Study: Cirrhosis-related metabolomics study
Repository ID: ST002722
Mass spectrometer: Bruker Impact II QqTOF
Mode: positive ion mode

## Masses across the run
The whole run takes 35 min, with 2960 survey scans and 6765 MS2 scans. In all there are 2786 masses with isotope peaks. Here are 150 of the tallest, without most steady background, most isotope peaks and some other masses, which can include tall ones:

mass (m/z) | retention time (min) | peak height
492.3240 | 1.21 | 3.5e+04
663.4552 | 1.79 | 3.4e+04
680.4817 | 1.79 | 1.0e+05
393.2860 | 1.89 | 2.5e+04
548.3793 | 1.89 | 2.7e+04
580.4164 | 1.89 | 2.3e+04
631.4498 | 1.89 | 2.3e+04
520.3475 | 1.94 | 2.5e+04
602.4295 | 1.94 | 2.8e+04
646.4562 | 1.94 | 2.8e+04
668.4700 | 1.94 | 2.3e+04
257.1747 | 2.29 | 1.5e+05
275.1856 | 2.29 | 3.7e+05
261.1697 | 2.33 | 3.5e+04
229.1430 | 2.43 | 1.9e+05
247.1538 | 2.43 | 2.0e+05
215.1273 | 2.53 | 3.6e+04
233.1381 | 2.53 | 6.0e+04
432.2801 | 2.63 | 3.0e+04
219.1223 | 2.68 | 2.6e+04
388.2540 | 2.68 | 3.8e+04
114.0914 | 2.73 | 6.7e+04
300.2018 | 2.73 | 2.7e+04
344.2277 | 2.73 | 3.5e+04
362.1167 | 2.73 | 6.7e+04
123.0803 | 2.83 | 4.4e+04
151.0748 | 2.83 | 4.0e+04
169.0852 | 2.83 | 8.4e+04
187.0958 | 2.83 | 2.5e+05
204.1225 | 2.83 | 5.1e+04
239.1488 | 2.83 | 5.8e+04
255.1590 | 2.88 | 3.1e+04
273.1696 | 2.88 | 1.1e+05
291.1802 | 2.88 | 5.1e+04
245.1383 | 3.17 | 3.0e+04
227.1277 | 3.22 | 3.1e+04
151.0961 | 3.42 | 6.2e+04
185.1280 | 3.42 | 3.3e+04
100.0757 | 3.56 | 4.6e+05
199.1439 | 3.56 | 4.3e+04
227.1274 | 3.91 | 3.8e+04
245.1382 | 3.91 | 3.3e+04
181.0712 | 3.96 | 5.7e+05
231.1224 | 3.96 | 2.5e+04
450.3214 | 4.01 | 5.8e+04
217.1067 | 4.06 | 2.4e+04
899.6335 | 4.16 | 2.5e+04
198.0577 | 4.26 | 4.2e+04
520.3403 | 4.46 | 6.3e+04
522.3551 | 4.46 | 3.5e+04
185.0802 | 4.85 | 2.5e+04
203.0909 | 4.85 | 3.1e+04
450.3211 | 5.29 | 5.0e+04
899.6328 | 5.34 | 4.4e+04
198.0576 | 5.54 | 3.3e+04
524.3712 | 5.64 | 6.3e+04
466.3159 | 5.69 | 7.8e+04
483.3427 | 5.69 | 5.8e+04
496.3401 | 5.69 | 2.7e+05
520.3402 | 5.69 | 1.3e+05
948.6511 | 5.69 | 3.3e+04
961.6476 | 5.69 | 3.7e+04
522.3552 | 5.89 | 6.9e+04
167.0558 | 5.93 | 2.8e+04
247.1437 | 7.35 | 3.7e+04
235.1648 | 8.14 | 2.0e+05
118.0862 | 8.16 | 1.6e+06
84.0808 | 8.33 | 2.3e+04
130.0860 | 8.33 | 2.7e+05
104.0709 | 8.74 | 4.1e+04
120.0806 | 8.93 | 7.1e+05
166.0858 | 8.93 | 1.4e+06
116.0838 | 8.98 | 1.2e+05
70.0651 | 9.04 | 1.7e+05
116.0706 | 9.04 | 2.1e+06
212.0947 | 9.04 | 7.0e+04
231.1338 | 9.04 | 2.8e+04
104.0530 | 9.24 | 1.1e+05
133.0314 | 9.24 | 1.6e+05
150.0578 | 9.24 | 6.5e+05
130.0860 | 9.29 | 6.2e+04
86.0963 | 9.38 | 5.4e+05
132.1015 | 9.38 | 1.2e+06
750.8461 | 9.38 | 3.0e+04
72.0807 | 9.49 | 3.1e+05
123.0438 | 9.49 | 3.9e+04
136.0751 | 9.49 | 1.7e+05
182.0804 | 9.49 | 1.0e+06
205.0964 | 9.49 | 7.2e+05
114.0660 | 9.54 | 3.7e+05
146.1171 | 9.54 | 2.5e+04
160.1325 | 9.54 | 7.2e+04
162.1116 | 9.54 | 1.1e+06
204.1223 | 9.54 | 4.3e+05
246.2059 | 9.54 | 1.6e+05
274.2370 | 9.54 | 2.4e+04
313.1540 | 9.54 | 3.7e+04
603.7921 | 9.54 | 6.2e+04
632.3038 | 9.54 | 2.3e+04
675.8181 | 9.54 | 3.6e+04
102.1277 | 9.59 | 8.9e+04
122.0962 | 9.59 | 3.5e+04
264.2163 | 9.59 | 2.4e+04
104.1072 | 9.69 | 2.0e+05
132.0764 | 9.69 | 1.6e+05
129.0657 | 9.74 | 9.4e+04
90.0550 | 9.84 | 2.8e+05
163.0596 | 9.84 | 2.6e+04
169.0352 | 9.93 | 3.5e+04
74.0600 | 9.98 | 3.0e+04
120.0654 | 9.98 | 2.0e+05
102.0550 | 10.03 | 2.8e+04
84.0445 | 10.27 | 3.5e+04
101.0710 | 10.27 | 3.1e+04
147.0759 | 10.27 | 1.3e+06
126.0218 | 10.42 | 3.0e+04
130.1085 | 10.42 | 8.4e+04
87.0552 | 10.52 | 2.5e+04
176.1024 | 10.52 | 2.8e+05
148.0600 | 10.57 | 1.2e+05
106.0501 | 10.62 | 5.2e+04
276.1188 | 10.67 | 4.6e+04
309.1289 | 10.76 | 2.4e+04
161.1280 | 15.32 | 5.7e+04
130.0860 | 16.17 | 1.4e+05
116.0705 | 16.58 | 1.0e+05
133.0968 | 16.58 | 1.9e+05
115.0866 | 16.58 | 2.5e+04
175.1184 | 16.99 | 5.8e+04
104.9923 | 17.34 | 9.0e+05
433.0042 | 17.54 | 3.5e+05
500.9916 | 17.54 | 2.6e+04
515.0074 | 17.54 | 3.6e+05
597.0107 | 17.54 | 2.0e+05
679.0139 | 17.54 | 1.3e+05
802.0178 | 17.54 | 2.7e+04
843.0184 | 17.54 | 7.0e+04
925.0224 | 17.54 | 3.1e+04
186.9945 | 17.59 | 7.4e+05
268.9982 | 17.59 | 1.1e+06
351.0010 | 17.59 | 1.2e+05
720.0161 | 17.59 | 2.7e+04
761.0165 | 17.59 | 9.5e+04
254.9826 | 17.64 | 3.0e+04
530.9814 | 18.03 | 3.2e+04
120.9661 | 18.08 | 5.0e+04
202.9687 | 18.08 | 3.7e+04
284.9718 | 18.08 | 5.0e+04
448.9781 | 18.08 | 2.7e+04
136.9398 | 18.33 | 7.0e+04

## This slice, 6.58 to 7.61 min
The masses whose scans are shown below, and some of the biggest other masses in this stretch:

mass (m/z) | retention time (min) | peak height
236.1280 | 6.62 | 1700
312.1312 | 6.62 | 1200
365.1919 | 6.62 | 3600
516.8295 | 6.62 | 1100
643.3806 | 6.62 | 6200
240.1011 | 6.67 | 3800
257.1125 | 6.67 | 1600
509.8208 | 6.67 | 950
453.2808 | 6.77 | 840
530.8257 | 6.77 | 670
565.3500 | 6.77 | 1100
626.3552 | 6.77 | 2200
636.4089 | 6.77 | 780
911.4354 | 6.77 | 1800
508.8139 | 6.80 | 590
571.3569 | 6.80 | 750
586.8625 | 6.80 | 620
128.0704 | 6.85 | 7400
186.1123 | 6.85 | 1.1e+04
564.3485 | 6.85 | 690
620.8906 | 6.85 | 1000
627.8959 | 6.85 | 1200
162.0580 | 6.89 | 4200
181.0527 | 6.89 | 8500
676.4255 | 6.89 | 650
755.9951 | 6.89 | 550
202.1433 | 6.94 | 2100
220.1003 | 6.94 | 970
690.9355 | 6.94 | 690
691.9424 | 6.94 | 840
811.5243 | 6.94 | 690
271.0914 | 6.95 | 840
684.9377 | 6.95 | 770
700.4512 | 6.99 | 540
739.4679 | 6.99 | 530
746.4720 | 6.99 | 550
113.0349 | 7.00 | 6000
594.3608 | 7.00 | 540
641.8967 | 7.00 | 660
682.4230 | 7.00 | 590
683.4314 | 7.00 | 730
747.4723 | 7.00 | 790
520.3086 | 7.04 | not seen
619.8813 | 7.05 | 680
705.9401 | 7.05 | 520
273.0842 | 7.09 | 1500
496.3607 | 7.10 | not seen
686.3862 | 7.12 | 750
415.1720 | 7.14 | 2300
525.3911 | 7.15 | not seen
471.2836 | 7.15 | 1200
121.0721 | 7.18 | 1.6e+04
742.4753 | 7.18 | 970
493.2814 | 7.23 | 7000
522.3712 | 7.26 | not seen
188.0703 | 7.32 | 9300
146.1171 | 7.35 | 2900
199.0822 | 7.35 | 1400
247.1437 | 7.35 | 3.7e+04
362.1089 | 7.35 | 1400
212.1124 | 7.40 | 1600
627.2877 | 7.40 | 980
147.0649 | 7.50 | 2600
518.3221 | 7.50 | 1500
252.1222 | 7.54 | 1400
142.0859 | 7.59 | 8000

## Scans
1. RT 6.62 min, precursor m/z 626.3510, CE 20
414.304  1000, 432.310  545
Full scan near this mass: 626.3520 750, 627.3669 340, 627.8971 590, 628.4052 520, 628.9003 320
Best ion formula, uncertain: C32H52NO11+. Likely class: Steroids and steroid derivatives. This scan alone may not settle the call.
Annotated peaks: 432.310 C26H42NO4+ | 414.304 C26H40NO3+
Candidates for C32H51NO11 [M+H]+, with the chance of each: 0.18 Glycochenodeoxycholic acid 3-glucuronide, CC(CCC(=O)NCC(=O)O)C1CCC2C3C(O)CC4CC(OC5OC(C(=O)O)C(O)C(O)C5O)CCC4(C)C3CCC12C | 0.82 something else

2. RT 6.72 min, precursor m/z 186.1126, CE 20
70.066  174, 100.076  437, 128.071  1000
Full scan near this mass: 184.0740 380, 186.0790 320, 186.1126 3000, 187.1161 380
Likely formula C9H15NO3 ([M+H]+, ion C9H16NO3+). Likely class: Carboxylic acids and derivatives.
Annotated peaks: 128.071 C6H10NO2+ loss of C3H6O | 100.076 C5H10NO+ loss of C4H6O2 | 70.066 C4H8N+
Candidates for C9H15NO3 [M+H]+, with the chance of each: 0.18 CC(=O)CCN1CCCC1C(=O)O (in silico) | 0.82 something else

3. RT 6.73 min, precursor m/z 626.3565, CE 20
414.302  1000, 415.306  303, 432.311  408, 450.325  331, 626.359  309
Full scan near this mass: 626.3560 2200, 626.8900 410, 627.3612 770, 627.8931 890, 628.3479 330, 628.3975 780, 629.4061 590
Likely formula C32H51NO11 ([M+H]+, ion C32H52NO11+). Likely class: Steroids and steroid derivatives.
Annotated peaks: 626.359 C32H52NO11+ precursor | 450.325 C26H44NO5+ | 432.311 C26H42NO4+ | 414.302 C26H40NO3+
Candidates for C32H51NO11 [M+H]+, with the chance of each: 0.17 CC(CCC(=O)NCC(=O)O)C1CCC2C3CCC4CC(OC5OC(C(=O)O)C(O)C(O)C5O)CCC4(C)C3CC(O)C12C (in silico) | 0.15 Glycochenodeoxycholic acid 3-glucuronide, CC(CCC(=O)NCC(=O)O)C1CCC2C3C(O)CC4CC(OC5OC(C(=O)O)C(O)C(O)C5O)CCC4(C)C3CCC12C | 0.68 something else

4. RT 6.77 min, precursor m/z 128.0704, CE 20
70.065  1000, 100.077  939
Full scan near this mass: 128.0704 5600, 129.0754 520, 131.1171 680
Elutes with scan 2, whose fragments include this mass, so it may be a piece formed before the scan. Without that clue: Composition C6H10NO2+; not identified further. Possibly formed in the source.
Annotated peaks: 100.077 C5H10NO+ loss of CO | 70.065 C4H8N+ loss of C2H2O2

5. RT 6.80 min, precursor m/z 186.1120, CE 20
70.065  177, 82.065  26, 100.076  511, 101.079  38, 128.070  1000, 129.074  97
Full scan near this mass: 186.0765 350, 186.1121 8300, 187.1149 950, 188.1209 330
Likely formula C9H15NO3 ([M+H]+, ion C9H16NO3+). Likely class: Carboxylic acids and derivatives.
Annotated peaks: 128.070 C6H10NO2+ loss of C3H6O | 100.076 C5H10NO+ loss of C4H6O2 | 70.065 C4H8N+
Candidates for C9H15NO3 [M+H]+, with the chance of each: 0.18 CC(=O)CCN1CCCC1C(=O)O (in silico) | 0.82 something else

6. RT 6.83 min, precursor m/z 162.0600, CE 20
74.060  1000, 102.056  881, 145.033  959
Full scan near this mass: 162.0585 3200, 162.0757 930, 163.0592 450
Best ion formula, uncertain: C6H12NO2S+. This scan alone may not settle the call.
Annotated peaks: 145.033 C6H9O2S+ loss of NH3 | 102.056 C4H8NO2+ loss of C2H4S | 74.060 C3H8NO+ loss of C3H4OS
Candidates for C6H11NO2S [M+H]+, with the chance of each: 0.16 CC1(C)NC(C(=O)O)CS1 | 0.08 S-allyl-L-cysteine, C=CCSCC(N)C(=O)O | 0.03 2-amino-3-prop-1-en-2-ylsulfanylpropanoic acid, C=C(C)SCC(N)C(=O)O | 0.73 something else

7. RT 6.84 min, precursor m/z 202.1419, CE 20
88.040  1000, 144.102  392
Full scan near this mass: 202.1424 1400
Likely formula C10H19NO3 ([M+H]+, ion C10H20NO3+). Likely class: Carboxylic acids and derivatives.
Annotated peaks: 144.102 C7H14NO2+ loss of C3H6O | 88.040 C3H6NO2+
Candidates for C10H19NO3 [M+H]+, with the chance of each: 0.21 CC(=O)CCNC(CC(C)C)C(=O)O (in silico) | 0.79 something else

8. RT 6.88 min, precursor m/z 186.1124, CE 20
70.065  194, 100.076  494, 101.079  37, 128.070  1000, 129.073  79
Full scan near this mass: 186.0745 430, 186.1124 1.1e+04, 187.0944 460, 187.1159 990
Likely formula C9H15NO3 ([M+H]+, ion C9H16NO3+). Likely class: Carboxylic acids and derivatives.
Annotated peaks: 128.070 C6H10NO2+ loss of C3H6O | 100.076 C5H10NO+ loss of C4H6O2 | 70.065 C4H8N+
Candidates for C9H15NO3 [M+H]+, with the chance of each: 0.18 CC(=O)CCN1CCCC1C(=O)O (in silico) | 0.82 something else

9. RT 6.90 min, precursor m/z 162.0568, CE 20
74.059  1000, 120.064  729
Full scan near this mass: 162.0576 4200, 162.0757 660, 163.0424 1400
Best ion formula, uncertain: C6H12NO2S+. This scan alone may not settle the call.
Annotated peaks: 74.059 C3H8NO+ loss of C3H4OS
Candidates for C6H11NO2S [M+H]+, with the chance of each: 0.16 CC1(C)NC(C(=O)O)CS1 | 0.08 S-allyl-L-cysteine, C=CCSCC(N)C(=O)O | 0.03 2-amino-3-prop-1-en-2-ylsulfanylpropanoic acid, C=C(C)SCC(N)C(=O)O | 0.73 something else

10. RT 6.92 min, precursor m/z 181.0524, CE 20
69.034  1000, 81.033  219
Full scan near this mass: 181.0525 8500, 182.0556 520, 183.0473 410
Composition C6H13O4S+; not identified further. This scan alone may not settle the call.
Annotated peaks: 81.033 C5H5O+ | 69.034 C4H5O+

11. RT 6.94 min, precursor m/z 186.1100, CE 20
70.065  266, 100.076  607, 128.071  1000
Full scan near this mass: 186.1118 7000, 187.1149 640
Best ion formula, uncertain: C9H16NO3+.
Annotated peaks: 128.071 C6H10NO2+ loss of C3H6O | 100.076 C5H10NO+ loss of C4H6O2 | 70.065 C4H8N+

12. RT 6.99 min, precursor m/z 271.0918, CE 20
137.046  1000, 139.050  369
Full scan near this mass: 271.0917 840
Likely formula C11H14N2O6 ([M+H]+, ion C11H15N2O6+). This scan alone may not settle the call.
Annotated peaks: 139.050 C6H7N2O2+ | 137.046 C4H9O5+
Candidates for C11H14N2O6 [M+H]+, with the chance of each: 0.13 1 Beta-ribofuranosylpyridin-4-one 3-carboxamide, NC(=O)c1cn(C2OC(CO)C(O)C2O)ccc1=O | 0.05 NC(=O)c1cccn(C2OC(CO)C(O)C2O)c1=O | 0.82 something else

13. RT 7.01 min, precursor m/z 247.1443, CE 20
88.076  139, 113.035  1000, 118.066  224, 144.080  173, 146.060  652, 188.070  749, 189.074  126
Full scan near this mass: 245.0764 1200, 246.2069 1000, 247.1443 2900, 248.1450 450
Composition C14H19N2O2+; not identified further.
Annotated peaks: 188.070 C11H10NO2+ loss of C3H9N | 146.060 C9H8NO+ | 144.080 C10H10N+ | 118.066 C8H8N+ | 113.035 C4H5N2O2+ | 88.076 C4H10NO+

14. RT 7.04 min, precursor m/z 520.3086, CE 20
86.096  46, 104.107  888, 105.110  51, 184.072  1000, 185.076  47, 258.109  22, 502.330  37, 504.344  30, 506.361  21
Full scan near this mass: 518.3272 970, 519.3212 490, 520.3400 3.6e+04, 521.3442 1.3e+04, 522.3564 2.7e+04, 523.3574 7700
Tentatively the lipid LPC 17:3;O (C25H46NO8P, [M+H]+).
Annotated peaks: 184.072 C5H15NO4P+ | 104.107 C5H14NO+ | 86.096 C5H12N+

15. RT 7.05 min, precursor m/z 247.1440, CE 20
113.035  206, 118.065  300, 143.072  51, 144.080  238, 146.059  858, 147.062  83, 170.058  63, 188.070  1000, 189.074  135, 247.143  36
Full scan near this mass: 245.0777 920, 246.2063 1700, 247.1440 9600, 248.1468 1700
Composition C14H19N2O2+; not identified further. Likely class: Carboxylic acids and derivatives.
Annotated peaks: 247.143 C14H19N2O2+ precursor | 188.070 C11H10NO2+ loss of C3H9N | 170.058 C11H8NO+ | 146.059 C9H8NO+ | 144.080 C10H10N+ | 118.065 C8H8N+ | 113.035 C4H5N2O2+

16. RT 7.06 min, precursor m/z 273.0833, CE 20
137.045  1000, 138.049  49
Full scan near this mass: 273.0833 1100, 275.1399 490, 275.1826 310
Best ion formula, uncertain: C10H9N8O2+.
Annotated peaks: 137.045 C5H5N4O+

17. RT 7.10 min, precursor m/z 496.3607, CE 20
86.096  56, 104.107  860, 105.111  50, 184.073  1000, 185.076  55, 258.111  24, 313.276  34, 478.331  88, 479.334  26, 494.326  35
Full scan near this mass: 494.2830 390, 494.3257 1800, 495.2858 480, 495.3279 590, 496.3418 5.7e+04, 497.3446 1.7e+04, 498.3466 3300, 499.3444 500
Ranked ion formulas (unconfirmed): C26H51NNaO6+, score 0.14. Fragments with one fitting formula: 104.107 C5H14NO+, 86.096 C5H12N+.

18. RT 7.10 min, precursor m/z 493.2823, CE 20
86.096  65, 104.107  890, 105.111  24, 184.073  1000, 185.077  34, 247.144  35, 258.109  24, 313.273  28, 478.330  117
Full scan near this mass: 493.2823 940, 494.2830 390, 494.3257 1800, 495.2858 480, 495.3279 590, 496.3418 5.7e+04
Fragments with one fitting formula: 104.107 C5H14NO+, 86.096 C5H12N+.

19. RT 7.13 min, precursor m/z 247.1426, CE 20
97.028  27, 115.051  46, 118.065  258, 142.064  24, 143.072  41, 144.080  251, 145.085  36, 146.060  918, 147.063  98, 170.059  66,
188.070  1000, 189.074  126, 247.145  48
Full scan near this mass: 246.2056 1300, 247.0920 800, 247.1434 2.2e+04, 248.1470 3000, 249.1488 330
Composition C14H19N2O2+; not identified further. Likely class: Carboxylic acids and derivatives.
Annotated peaks: 247.145 C14H19N2O2+ precursor | 188.070 C11H10NO2+ loss of C3H9N | 170.059 C11H8NO+ | 146.060 C9H8NO+ | 144.080 C10H10N+ | 118.065 C8H8N+ | 115.051 C4H7N2O2+

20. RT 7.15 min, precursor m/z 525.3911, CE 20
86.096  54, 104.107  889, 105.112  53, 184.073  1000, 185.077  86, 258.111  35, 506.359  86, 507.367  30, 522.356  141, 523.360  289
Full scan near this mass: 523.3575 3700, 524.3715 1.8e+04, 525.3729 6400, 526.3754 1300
Fragments with one fitting formula: 104.107 C5H14NO+, 86.096 C5H12N+.

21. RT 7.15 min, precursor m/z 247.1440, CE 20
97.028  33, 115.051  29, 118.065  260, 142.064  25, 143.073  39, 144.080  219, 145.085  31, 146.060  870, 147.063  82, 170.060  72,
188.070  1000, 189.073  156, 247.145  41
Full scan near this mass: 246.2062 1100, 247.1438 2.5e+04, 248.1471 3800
Composition C14H19N2O2+; not identified further. Likely class: Carboxylic acids and derivatives.
Annotated peaks: 247.145 C14H19N2O2+ precursor | 188.070 C11H10NO2+ loss of C3H9N | 170.060 C11H8NO+ | 146.060 C9H8NO+ | 144.080 C10H10N+ | 118.065 C8H8N+

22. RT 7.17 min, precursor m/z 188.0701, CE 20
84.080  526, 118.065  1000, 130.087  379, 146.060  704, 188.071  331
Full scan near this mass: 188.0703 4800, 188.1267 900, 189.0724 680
Appears at about the same time as scan 13, which has this ion among its fragments, so it may be a piece formed before the scan. From this scan alone: Composition C11H10NO2+; not identified further.
Annotated peaks: 188.071 C11H10NO2+ precursor | 146.060 C9H8NO+ loss of C2H2O | 118.065 C8H8N+ loss of C3H2O2

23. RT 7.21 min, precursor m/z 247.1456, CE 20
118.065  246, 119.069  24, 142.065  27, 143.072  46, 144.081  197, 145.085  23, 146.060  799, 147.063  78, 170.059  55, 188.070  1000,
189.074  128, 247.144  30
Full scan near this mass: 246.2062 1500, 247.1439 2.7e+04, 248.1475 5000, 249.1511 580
Composition C14H19N2O2+; not identified further. Likely class: Carboxylic acids and derivatives.
Annotated peaks: 247.144 C14H19N2O2+ precursor | 188.070 C11H10NO2+ loss of C3H9N | 170.059 C11H8NO+ | 146.060 C9H8NO+ | 144.081 C10H10N+ | 118.065 C8H8N+

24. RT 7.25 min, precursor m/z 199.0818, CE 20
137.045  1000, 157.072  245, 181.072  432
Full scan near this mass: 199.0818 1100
Likely formula C7H10N4O3 ([M+H]+, ion C7H11N4O3+).
Annotated peaks: 181.072 C7H9N4O2+ loss of H2O | 157.072 C5H9N4O2+ loss of C2H2O | 137.045 C5H5N4O+ loss of C2H6O2

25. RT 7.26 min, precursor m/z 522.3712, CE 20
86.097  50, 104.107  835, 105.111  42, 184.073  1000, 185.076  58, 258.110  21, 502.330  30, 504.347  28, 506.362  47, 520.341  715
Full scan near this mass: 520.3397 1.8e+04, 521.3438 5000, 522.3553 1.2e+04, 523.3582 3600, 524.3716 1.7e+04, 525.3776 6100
Fragments with one fitting formula: 104.107 C5H14NO+, 86.097 C5H12N+.

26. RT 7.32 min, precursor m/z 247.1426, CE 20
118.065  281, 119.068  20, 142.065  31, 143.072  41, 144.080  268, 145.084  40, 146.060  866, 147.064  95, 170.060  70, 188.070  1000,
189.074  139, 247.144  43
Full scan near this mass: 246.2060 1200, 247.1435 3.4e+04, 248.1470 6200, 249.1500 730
Composition C14H19N2O2+; not identified further. Likely class: Carboxylic acids and derivatives.
Annotated peaks: 247.144 C14H19N2O2+ precursor | 188.070 C11H10NO2+ loss of C3H9N | 170.060 C11H8NO+ | 146.060 C9H8NO+ | 144.080 C10H10N+ | 118.065 C8H8N+

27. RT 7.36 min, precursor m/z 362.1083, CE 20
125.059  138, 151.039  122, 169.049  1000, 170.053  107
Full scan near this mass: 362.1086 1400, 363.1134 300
Tentatively Vanillic acid 4-O-glucuronide, COc1cc(C(=O)O)ccc1OC1OC(C(=O)O)C(O)C(O)C1O or a related isomer (C14H16O10, [M+NH4]+).
Annotated peaks: 169.049 C8H9O4+ | 151.039 C8H7O3+ | 125.059 C7H9O2+
Candidates for C14H16O10 [M+NH4]+, with the chance of each: 0.09 Vanillic acid 4-O-glucuronide, COc1cc(C(=O)O)ccc1OC1OC(C(=O)O)C(O)C(O)C1O | 0.08 Vanillic acid glucuronide, COc1cc(C(=O)OC2OC(C(=O)O)C(O)C(O)C2O)ccc1O | 0.03 Isovanillic acid glucuronide, COc1ccc(C(=O)OC2OC(C(=O)O)C(O)C(O)C2O)cc1O | 0.80 something else

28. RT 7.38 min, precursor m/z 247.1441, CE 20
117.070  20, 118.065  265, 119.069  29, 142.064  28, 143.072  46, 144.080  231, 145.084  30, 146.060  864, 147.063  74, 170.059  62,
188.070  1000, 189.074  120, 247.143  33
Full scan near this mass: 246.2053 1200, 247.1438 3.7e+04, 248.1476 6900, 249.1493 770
Composition C14H19N2O2+; not identified further. Likely class: Carboxylic acids and derivatives.
Annotated peaks: 247.143 C14H19N2O2+ precursor | 188.070 C11H10NO2+ loss of C3H9N | 170.059 C11H8NO+ | 146.060 C9H8NO+ | 144.080 C10H10N+ | 118.065 C8H8N+

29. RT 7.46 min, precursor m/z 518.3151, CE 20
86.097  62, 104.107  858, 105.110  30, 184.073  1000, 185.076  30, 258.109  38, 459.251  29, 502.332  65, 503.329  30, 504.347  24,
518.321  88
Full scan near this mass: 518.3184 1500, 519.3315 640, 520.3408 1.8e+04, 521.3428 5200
Best ion formula, uncertain: C24H50NNaO7P+. Another ion of the same compound would help confirm this.
Annotated peaks: 518.321 C24H50NNaO7P+ precursor | 104.107 C5H14NO+ | 86.097 C5H12N+

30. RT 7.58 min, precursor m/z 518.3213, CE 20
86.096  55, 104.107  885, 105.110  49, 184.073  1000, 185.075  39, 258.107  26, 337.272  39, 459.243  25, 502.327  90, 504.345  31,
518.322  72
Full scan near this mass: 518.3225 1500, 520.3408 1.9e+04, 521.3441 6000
Likely formula C26H48NO7P ([M+H]+, ion C26H49NO7P+). Likely class: Glycerophospholipids.
Annotated peaks: 518.322 C26H49NO7P+ precursor | 184.073 C5H15NO4P+ | 104.107 C5H14NO+ | 86.096 C5H12N+

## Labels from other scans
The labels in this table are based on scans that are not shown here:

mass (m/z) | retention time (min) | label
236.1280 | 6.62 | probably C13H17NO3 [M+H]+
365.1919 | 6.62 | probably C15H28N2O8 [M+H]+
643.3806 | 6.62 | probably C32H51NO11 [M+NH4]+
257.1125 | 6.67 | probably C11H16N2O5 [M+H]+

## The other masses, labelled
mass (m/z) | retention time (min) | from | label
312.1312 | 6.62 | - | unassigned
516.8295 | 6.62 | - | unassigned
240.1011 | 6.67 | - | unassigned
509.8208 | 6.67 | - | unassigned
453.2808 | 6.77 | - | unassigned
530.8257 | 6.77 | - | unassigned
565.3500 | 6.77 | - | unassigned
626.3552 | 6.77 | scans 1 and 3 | probably C32H51NO11 [M+H]+
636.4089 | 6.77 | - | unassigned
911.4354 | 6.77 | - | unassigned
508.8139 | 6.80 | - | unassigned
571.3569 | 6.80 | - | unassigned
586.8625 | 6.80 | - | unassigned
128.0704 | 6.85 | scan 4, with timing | C6H10NO2+, probably an in-source fragment of the molecule that gives 186.1123 (C9H15NO3)
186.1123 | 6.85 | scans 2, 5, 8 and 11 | probably C9H15NO3 [M+H]+
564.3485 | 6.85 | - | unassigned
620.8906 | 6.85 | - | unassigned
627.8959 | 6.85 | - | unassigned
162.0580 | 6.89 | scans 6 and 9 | tentatively C6H12NO2S+
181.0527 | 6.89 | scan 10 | probably C6H13O4S+
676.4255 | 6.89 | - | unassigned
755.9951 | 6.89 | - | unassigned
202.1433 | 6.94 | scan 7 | probably C10H19NO3 [M+H]+
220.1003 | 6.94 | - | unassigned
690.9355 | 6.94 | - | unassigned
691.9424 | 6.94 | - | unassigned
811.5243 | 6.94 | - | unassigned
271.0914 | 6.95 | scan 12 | probably C11H14N2O6 [M+H]+
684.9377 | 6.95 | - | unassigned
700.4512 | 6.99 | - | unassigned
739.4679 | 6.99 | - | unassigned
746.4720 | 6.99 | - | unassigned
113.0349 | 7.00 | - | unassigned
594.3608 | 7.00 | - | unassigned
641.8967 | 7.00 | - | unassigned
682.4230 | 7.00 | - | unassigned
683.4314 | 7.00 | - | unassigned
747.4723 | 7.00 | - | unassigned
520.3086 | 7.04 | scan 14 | tentatively LPC 17:3;O, C25H46NO8P [M+H]+ (not in the survey scan, so doubtful)
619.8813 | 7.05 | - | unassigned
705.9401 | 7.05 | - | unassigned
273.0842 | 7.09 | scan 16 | tentatively C10H9N8O2+
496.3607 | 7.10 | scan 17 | unassigned
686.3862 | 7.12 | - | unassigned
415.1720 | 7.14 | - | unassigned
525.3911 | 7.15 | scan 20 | unassigned
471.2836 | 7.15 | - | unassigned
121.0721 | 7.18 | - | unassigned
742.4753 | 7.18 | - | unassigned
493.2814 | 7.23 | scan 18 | unassigned
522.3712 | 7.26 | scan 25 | unassigned
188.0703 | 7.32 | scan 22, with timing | C11H10NO2+, probably an in-source fragment of the molecule that gives 247.1437 (C14H19N2O2+)
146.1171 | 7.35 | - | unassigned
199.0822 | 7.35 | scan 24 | probably C7H10N4O3 [M+H]+
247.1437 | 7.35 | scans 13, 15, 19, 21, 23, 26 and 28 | C14H19N2O2+
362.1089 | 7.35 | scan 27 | tentatively Vanillic acid 4-O-glucuronide or an isomer, C14H16O10 [M+NH4]+
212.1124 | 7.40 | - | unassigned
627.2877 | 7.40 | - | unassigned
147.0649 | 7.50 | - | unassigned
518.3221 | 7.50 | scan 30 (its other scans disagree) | probably C26H48NO7P [M+H]+
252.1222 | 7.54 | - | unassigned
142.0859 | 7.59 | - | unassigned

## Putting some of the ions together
- At 6.85 min, 2 masses probably come from one molecule, C9H15NO3: 186.1123 [M+H]+ and 128.0704 fragment.